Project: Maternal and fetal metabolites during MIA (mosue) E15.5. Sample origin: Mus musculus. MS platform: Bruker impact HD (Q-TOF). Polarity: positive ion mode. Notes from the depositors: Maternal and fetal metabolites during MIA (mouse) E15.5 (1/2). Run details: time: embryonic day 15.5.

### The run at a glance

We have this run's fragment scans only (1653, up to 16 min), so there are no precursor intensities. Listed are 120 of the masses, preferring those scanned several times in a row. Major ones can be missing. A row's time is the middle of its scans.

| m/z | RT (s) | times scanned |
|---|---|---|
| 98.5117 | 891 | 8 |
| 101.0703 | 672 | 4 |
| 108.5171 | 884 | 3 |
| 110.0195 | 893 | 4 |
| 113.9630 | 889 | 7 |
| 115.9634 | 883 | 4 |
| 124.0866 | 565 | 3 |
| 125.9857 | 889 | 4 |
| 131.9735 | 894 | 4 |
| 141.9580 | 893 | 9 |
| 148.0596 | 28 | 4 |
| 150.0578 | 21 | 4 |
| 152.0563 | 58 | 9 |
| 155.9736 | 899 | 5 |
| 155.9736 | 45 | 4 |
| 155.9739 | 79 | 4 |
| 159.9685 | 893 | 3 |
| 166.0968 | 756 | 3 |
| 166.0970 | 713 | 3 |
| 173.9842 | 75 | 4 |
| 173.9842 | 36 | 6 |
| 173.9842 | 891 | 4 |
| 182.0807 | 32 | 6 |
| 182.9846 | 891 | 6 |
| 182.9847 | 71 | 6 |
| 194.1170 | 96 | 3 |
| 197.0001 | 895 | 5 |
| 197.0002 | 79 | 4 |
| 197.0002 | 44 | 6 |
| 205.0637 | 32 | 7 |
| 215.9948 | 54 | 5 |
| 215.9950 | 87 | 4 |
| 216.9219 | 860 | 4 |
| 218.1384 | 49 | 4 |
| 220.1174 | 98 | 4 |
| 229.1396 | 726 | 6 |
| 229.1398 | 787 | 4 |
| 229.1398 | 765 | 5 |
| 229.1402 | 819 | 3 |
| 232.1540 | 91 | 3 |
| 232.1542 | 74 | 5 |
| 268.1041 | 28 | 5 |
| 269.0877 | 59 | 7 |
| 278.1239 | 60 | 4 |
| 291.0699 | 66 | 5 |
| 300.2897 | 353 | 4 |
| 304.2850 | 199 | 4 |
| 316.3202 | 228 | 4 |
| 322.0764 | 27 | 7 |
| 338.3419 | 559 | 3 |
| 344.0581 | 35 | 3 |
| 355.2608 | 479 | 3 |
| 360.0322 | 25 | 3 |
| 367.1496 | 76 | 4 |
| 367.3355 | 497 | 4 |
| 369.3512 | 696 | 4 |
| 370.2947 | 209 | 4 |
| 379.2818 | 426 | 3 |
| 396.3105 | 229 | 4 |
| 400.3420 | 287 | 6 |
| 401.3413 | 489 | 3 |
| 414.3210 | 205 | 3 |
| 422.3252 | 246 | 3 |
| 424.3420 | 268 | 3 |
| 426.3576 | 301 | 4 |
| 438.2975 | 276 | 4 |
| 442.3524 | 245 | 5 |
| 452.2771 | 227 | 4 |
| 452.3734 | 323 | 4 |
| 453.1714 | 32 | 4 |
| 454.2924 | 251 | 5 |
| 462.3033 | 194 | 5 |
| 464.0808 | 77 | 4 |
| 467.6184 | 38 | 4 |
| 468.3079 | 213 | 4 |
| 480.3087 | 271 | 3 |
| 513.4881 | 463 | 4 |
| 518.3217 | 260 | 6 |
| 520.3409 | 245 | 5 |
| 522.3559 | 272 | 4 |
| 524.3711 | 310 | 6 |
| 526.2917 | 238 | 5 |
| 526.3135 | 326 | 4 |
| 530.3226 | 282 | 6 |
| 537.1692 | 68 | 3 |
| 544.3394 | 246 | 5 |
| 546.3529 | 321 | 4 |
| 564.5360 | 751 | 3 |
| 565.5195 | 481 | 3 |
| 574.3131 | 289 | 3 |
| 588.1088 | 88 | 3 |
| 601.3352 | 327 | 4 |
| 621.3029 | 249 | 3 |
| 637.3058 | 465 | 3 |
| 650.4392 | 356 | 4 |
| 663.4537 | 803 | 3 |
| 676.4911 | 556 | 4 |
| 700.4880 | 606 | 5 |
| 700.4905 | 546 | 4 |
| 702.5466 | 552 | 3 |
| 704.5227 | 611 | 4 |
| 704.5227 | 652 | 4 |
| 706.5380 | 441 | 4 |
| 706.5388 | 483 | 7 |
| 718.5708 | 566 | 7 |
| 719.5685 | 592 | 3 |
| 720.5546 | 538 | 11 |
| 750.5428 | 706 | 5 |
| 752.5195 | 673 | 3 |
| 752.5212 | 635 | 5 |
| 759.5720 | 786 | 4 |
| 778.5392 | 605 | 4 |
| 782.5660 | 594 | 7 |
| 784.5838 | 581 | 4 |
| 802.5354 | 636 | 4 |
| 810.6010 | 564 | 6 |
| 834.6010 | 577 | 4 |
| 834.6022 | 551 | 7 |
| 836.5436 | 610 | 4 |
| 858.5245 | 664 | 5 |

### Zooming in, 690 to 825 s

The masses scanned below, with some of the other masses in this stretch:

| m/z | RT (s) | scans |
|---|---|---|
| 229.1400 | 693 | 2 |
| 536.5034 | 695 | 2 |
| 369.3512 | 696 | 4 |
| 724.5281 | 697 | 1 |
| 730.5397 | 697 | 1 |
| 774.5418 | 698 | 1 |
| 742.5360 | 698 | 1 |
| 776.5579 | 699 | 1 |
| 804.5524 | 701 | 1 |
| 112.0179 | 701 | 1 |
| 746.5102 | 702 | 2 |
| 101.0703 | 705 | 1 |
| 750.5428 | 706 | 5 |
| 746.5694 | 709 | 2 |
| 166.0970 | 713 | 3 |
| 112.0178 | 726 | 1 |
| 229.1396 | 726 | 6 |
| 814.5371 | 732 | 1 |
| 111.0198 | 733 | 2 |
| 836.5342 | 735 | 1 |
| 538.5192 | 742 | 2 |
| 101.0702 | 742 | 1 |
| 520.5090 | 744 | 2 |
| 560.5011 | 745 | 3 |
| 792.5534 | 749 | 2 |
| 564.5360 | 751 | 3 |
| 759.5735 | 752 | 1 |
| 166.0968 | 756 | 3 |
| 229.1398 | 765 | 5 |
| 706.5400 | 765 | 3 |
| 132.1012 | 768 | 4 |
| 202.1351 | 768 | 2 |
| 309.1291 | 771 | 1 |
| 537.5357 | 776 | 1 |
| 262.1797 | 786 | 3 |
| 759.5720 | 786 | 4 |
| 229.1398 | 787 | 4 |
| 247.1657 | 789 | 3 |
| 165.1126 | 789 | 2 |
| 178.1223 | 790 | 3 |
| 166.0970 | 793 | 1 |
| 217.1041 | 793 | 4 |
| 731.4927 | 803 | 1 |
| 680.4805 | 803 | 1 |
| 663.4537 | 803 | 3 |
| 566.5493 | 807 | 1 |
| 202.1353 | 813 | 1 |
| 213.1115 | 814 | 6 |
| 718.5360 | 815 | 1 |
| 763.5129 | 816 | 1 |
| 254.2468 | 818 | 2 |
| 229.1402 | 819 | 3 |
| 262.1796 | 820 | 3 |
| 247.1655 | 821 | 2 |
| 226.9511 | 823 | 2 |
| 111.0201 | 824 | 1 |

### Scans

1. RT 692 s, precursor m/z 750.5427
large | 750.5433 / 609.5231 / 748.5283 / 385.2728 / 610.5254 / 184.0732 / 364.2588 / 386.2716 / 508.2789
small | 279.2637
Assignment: The ion is C43H77NO7P+.
Peaks: 184.0732: C5H15NO4P+ | 364.2588: C18H39NO4P+ | 385.2728: C25H37O3+ | 508.2789: C27H43NO6P+ | 609.5231: C41H69O3+ | 750.5433: precursor

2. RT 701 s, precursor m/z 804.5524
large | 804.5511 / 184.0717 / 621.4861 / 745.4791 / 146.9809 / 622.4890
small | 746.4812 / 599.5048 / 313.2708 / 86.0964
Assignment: The ion is C44H80NNaO8P+. Class: Glycerophospholipids.
Peaks: 86.0964: C5H12N+ | 146.9809: C2H5NaO4P+ | 745.4791: C41H71NaO8P+ loss of C3H9N | 804.5511: precursor

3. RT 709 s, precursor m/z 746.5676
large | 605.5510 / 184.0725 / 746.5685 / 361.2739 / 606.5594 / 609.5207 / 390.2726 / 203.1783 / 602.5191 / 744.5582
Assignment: The ion is C41H81NO8P+.
Peaks: 184.0725: C5H15NO4P+ | 203.1783: C15H23+ | 361.2739: C23H37O3+ | 605.5510: C39H73O4+ | 606.5594: C35H77NO4P+ | 609.5207: C34H74O6P+ | 746.5685: precursor

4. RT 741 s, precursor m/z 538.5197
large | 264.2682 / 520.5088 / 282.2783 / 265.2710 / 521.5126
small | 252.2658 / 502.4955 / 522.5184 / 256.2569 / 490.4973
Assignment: Cer 18:1;O2/16:0, C34H67NO3, [M+H]+; ceramide by its class-specific fragments. Double-bond positions are not determined.
Peaks: 264.2682: C18H34N+ | 282.2783: C18H36NO+ | 502.4955: C34H64NO+ loss of 2 H2O | 520.5088: C34H66NO2+ loss of H2O

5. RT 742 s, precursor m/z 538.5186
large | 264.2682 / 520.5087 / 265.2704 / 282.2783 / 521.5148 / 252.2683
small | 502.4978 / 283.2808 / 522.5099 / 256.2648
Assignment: Fragments are those of a ceramide. Mass fits Cer 18:1;O2/16:0, C34H67NO3, as [M+H]+. Double-bond positions are not determined.
Peaks: 252.2683: C17H34N+ | 264.2682: C18H34N+ | 282.2783: C18H36NO+ | 502.4978: C34H64NO+ loss of 2 H2O | 520.5087: C34H66NO2+ loss of H2O

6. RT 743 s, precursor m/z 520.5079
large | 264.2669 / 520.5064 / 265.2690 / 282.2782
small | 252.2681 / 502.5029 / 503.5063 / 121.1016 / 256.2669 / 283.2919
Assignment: Comes out with scan 4, and the two masses fit one molecule, C34H67NO3, as [M+H]+ there and [M+H-H2O]+ here. That would make the ion C34H66NO2+.
Peaks: 252.2681: C17H34N+ | 264.2669: C18H34N+ | 282.2782: C18H36NO+ | 520.5064: precursor

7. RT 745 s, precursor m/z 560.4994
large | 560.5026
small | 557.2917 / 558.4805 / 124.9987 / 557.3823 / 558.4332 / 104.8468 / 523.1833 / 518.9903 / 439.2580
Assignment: Comes out with scan 4, and the two masses fit one molecule, C34H67NO3, as [M+H]+ there and [M+Na]+ here. That would make the ion C34H67NNaO3+.

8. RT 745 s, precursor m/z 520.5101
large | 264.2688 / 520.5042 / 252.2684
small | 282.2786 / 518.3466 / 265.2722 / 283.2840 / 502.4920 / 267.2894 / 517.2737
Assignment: Appears at about the same time as scan 4, and together they fit one molecule, C34H67NO3, as [M+H]+ there and [M+H-H2O]+ here. The ion is then C34H66NO2+.
Peaks: 252.2684: C17H34N+ | 264.2688: C18H34N+ | 282.2786: C18H36NO+ | 520.5042: precursor

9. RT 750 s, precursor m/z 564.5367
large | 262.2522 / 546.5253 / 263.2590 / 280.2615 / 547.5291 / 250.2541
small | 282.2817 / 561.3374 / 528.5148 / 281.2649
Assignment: Likely formula C36H69NO3 ([M+H]+, ion C36H70NO3+).
Peaks: 262.2522: C18H32N+ | 280.2615: C18H34NO+ | 528.5148: C36H66NO+ loss of 2 H2O | 546.5253: C36H68NO2+ loss of H2O

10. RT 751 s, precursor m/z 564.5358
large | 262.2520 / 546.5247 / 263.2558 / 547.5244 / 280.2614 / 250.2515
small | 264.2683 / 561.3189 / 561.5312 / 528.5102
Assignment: Likely formula C36H69NO3 ([M+H]+, ion C36H70NO3+).
Peaks: 250.2515: C17H32N+ | 262.2520: C18H32N+ | 264.2683: C18H34N+ | 280.2614: C18H34NO+ | 528.5102: C36H66NO+ loss of 2 H2O | 546.5247: C36H68NO2+ loss of H2O

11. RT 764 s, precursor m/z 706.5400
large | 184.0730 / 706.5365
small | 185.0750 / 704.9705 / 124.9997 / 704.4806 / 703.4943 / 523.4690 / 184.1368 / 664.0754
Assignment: Fragments are those of a phosphatidylcholine. Mass fits PC 30:0, C38H76NO8P, as [M+H]+.
Peaks: 124.9997: C2H6O4P+ | 184.0730: C5H15NO4P+ | 706.5365: precursor

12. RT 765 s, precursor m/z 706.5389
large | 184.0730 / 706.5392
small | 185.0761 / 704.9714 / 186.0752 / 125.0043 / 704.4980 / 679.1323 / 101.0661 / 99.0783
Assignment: Level 3: PC 30:0 | C38H76NO8P | [M+H]+. Only the total of carbons and double bonds is known.
Peaks: 184.0730: C5H15NO4P+ | 706.5392: precursor

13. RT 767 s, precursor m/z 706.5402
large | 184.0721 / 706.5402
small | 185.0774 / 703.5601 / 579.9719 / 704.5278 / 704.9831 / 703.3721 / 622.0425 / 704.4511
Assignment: phosphatidylcholine; PC 30:0; C38H76NO8P; [M+H]+.
Peaks: 184.0721: C5H15NO4P+ | 706.5402: precursor

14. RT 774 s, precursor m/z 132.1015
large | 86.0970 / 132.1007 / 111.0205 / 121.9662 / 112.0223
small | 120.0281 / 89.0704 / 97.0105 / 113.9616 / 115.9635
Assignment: Likely formula C6H13NO2 ([M+H]+, ion C6H14NO2+). Class: Carboxylic acids and derivatives. This scan alone may not settle the call.
Peaks: 86.0970: C5H12N+ loss of CH2O2 | 132.1007: precursor
Candidates for C6H13NO2 [M+H]+, with the chance of each: Leucine, CC(C)CC(N)C(=O)O 42% | Isoleucine, CCC(C)C(N)C(=O)O 8% | none of these 50%

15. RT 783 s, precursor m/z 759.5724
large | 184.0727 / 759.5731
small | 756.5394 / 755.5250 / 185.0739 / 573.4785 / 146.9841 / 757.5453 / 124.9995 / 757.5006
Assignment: Tentatively the lipid PC 34:2 (C42H80NO8P, [M+H]+). What was isolated is the M+1 isotope of that ion.

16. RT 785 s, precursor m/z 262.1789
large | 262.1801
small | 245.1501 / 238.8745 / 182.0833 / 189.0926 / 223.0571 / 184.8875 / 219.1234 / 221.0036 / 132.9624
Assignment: Ion formula probably C16H24NO2+. This scan alone may not settle the call.

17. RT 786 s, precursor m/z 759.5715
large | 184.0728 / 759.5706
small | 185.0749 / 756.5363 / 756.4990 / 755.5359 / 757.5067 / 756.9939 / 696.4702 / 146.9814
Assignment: Tentatively the lipid PC 34:2 (C42H80NO8P, [M+H]+). What was isolated is the M+1 isotope of that ion.

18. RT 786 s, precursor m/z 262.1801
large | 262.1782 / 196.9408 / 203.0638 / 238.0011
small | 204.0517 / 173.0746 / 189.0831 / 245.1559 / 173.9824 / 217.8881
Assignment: Ion formula probably C16H24NO2+.

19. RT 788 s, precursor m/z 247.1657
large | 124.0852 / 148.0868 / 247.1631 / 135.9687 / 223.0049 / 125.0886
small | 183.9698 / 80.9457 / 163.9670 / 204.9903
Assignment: Ion formula probably C12H19N6+. This scan alone may not settle the call. Much of the strong signal is not assigned to this ion.

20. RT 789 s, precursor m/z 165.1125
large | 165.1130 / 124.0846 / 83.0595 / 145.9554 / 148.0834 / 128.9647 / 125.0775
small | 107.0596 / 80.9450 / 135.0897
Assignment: Ion formula probably C8H13N4+. This scan alone may not settle the call.

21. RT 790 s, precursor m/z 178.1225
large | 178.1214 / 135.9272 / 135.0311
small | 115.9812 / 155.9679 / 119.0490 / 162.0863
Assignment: Ion formula probably C11H16NO+.

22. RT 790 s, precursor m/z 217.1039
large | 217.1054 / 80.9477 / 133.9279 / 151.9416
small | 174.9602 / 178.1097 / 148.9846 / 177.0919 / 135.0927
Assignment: Reads as inorganic or metal-containing ion. This scan alone may not settle the call.

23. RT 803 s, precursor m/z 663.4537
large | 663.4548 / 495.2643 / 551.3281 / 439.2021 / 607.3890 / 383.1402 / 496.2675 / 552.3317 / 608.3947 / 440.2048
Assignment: Level 2: Tris(2,4-di-tert-butylphenyl)phosphate | C42H63O4P | [M+H]+ | CC(C)(C)c1ccc(OP(=O)(Oc2ccc(C(C)(C)C)cc2C(C)(C)C)Oc2ccc(C(C)(C)C)cc2C(C)(C)C)c(C(C)(C)C)c1.
Peaks: 383.1402: C22H24O4P+ | 439.2021: C26H32O4P+ | 495.2643: C30H40O4P+ | 551.3281: C34H48O4P+ | 607.3890: C38H56O4P+ loss of C4H8 | 663.4548: precursor

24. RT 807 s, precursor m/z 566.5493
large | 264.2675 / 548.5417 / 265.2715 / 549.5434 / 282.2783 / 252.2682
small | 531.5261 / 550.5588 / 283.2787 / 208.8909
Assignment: Fragments are those of a ceramide. Mass fits Cer 18:1;O2/18:0, C36H71NO3, as [M+H]+.
Peaks: 252.2682: C17H34N+ | 264.2675: C18H34N+ | 282.2783: C18H36NO+

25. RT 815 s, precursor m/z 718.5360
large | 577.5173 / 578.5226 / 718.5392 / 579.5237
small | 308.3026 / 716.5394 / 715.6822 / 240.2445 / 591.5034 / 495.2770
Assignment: PE 34:1, C39H76NO8P, [M+H]+; phosphatidylethanolamine by its class-specific fragments.
Peaks: 577.5173: C37H69O4+ | 718.5392: precursor

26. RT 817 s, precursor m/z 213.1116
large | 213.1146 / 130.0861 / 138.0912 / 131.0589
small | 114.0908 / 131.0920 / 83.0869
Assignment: By mass alone: 138.0912 C8H12NO+. No formula scored well. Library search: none.

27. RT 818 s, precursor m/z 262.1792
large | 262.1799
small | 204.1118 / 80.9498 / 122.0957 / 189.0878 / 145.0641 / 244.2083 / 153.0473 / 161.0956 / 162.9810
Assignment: The ion is C16H24NO2+. This scan alone may not settle the call.

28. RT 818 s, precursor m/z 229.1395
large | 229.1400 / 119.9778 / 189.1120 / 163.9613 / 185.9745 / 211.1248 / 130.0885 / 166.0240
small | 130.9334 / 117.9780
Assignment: No formula scored well. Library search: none.

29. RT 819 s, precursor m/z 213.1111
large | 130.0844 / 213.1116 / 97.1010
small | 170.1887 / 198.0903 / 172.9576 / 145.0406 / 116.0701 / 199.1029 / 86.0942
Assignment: By mass alone: 97.1010 C7H13+. No formula scored well. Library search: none.

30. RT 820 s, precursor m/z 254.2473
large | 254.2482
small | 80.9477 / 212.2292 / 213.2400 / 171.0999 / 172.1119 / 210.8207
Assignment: Ion formula probably C16H32NO+. This scan alone may not settle the call.

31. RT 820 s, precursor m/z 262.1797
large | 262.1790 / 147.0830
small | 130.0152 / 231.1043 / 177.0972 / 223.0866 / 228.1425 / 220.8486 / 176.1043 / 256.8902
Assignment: The ion is C16H24NO2+. This scan alone may not settle the call.

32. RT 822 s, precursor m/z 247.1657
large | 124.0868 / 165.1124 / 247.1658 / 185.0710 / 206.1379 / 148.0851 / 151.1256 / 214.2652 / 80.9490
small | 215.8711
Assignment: Ion formula probably C12H19N6+. This scan alone may not settle the call.
Peaks: 124.0868: C6H10N3+ | 165.1124: C8H13N4+ loss of C4H6N2 | 247.1658: precursor

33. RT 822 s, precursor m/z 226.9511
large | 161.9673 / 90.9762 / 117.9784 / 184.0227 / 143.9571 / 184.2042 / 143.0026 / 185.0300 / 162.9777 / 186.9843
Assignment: Reads as salt cluster ion.

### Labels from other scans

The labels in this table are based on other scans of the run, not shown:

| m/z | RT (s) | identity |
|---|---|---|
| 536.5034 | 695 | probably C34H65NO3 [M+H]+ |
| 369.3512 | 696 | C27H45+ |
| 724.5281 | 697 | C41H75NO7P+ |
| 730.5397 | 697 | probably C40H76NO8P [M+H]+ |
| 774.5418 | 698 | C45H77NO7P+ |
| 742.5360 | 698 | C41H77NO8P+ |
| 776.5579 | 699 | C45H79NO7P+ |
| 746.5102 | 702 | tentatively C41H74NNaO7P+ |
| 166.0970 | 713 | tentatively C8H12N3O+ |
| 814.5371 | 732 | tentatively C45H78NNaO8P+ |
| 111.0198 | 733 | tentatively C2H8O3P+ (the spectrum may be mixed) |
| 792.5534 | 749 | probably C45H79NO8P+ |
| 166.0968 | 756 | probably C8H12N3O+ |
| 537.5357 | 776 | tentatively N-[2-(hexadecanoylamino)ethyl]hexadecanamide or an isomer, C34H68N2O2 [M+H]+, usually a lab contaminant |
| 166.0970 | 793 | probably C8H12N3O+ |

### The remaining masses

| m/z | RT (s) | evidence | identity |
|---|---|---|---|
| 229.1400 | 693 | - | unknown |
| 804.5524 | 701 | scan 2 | C44H80NNaO8P+ |
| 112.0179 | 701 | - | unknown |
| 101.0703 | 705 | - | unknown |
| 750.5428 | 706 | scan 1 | C43H77NO7P+ |
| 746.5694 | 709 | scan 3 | C41H81NO8P+ |
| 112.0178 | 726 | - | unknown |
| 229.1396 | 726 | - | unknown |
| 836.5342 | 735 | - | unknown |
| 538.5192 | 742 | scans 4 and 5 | Cer 18:1;O2/16:0, C34H67NO3 [M+H]+ |
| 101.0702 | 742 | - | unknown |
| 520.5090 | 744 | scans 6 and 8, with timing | probably [M+H-H2O]+ of the molecule that gives 538.5192 (Cer 18:1;O2/16:0) |
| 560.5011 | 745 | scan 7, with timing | probably [M+Na]+ of the molecule that gives 538.5192 (Cer 18:1;O2/16:0) |
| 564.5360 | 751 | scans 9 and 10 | probably C36H69NO3 [M+H]+ |
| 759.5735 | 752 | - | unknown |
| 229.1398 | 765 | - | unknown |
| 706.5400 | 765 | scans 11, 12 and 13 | PC 30:0, C38H76NO8P [M+H]+ |
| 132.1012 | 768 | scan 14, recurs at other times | probably C6H13NO2 [M+H]+ (perhaps background, or a peak's tail) |
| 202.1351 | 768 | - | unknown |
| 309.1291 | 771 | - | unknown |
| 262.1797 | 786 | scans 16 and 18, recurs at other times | tentatively C16H24NO2+ (perhaps background, or a peak's tail) |
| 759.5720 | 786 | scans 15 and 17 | perhaps an isotope peak of C42H81NO8P+ |
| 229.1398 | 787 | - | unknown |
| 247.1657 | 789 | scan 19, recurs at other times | tentatively C12H19N6+ (the spectrum may be mixed) (perhaps background, or a peak's tail) |
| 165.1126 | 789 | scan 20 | tentatively C8H13N4+ |
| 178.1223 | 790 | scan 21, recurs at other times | tentatively C11H16NO+ (perhaps background, or a peak's tail) |
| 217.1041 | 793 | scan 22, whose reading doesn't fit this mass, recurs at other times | unknown (perhaps background, or a peak's tail) |
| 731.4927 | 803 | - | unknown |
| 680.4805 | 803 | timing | probably [M+NH4]+ of the molecule that gives 663.4537 (putatively Tris(2,4-di-tert-butylphenyl)phosphate), usually a lab contaminant |
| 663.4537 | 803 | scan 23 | putatively Tris(2,4-di-tert-butylphenyl)phosphate, C42H63O4P [M+H]+, usually a lab contaminant |
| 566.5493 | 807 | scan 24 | Cer 18:1;O2/18:0, C36H71NO3 [M+H]+ |
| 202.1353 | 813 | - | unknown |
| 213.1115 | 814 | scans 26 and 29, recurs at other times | unknown (perhaps background, or a peak's tail) |
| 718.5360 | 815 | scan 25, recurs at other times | PE 34:1, C39H76NO8P [M+H]+ (perhaps background, or a peak's tail) |
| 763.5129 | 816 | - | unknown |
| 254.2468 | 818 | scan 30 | tentatively C16H32NO+ |
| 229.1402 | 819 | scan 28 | unknown |
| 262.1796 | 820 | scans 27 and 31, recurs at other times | probably C16H24NO2+ (perhaps background, or a peak's tail) |
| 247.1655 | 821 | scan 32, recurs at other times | tentatively C12H19N6+ (perhaps background, or a peak's tail) |
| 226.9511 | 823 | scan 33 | probably a salt cluster ion |
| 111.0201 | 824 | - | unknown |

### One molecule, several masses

- At 742 s, 3 masses probably come from one molecule, Cer 18:1;O2/16:0 (C34H67NO3): 538.5192 [M+H]+, 560.5011 [M+Na]+ and 520.5090 [M+H-H2O]+.
- At 803 s, 2 masses probably come from one molecule, putatively Tris(2,4-di-tert-butylphenyl)phosphate (C42H63O4P), usually a lab contaminant: 663.4537 [M+H]+ and 680.4805 [M+NH4]+.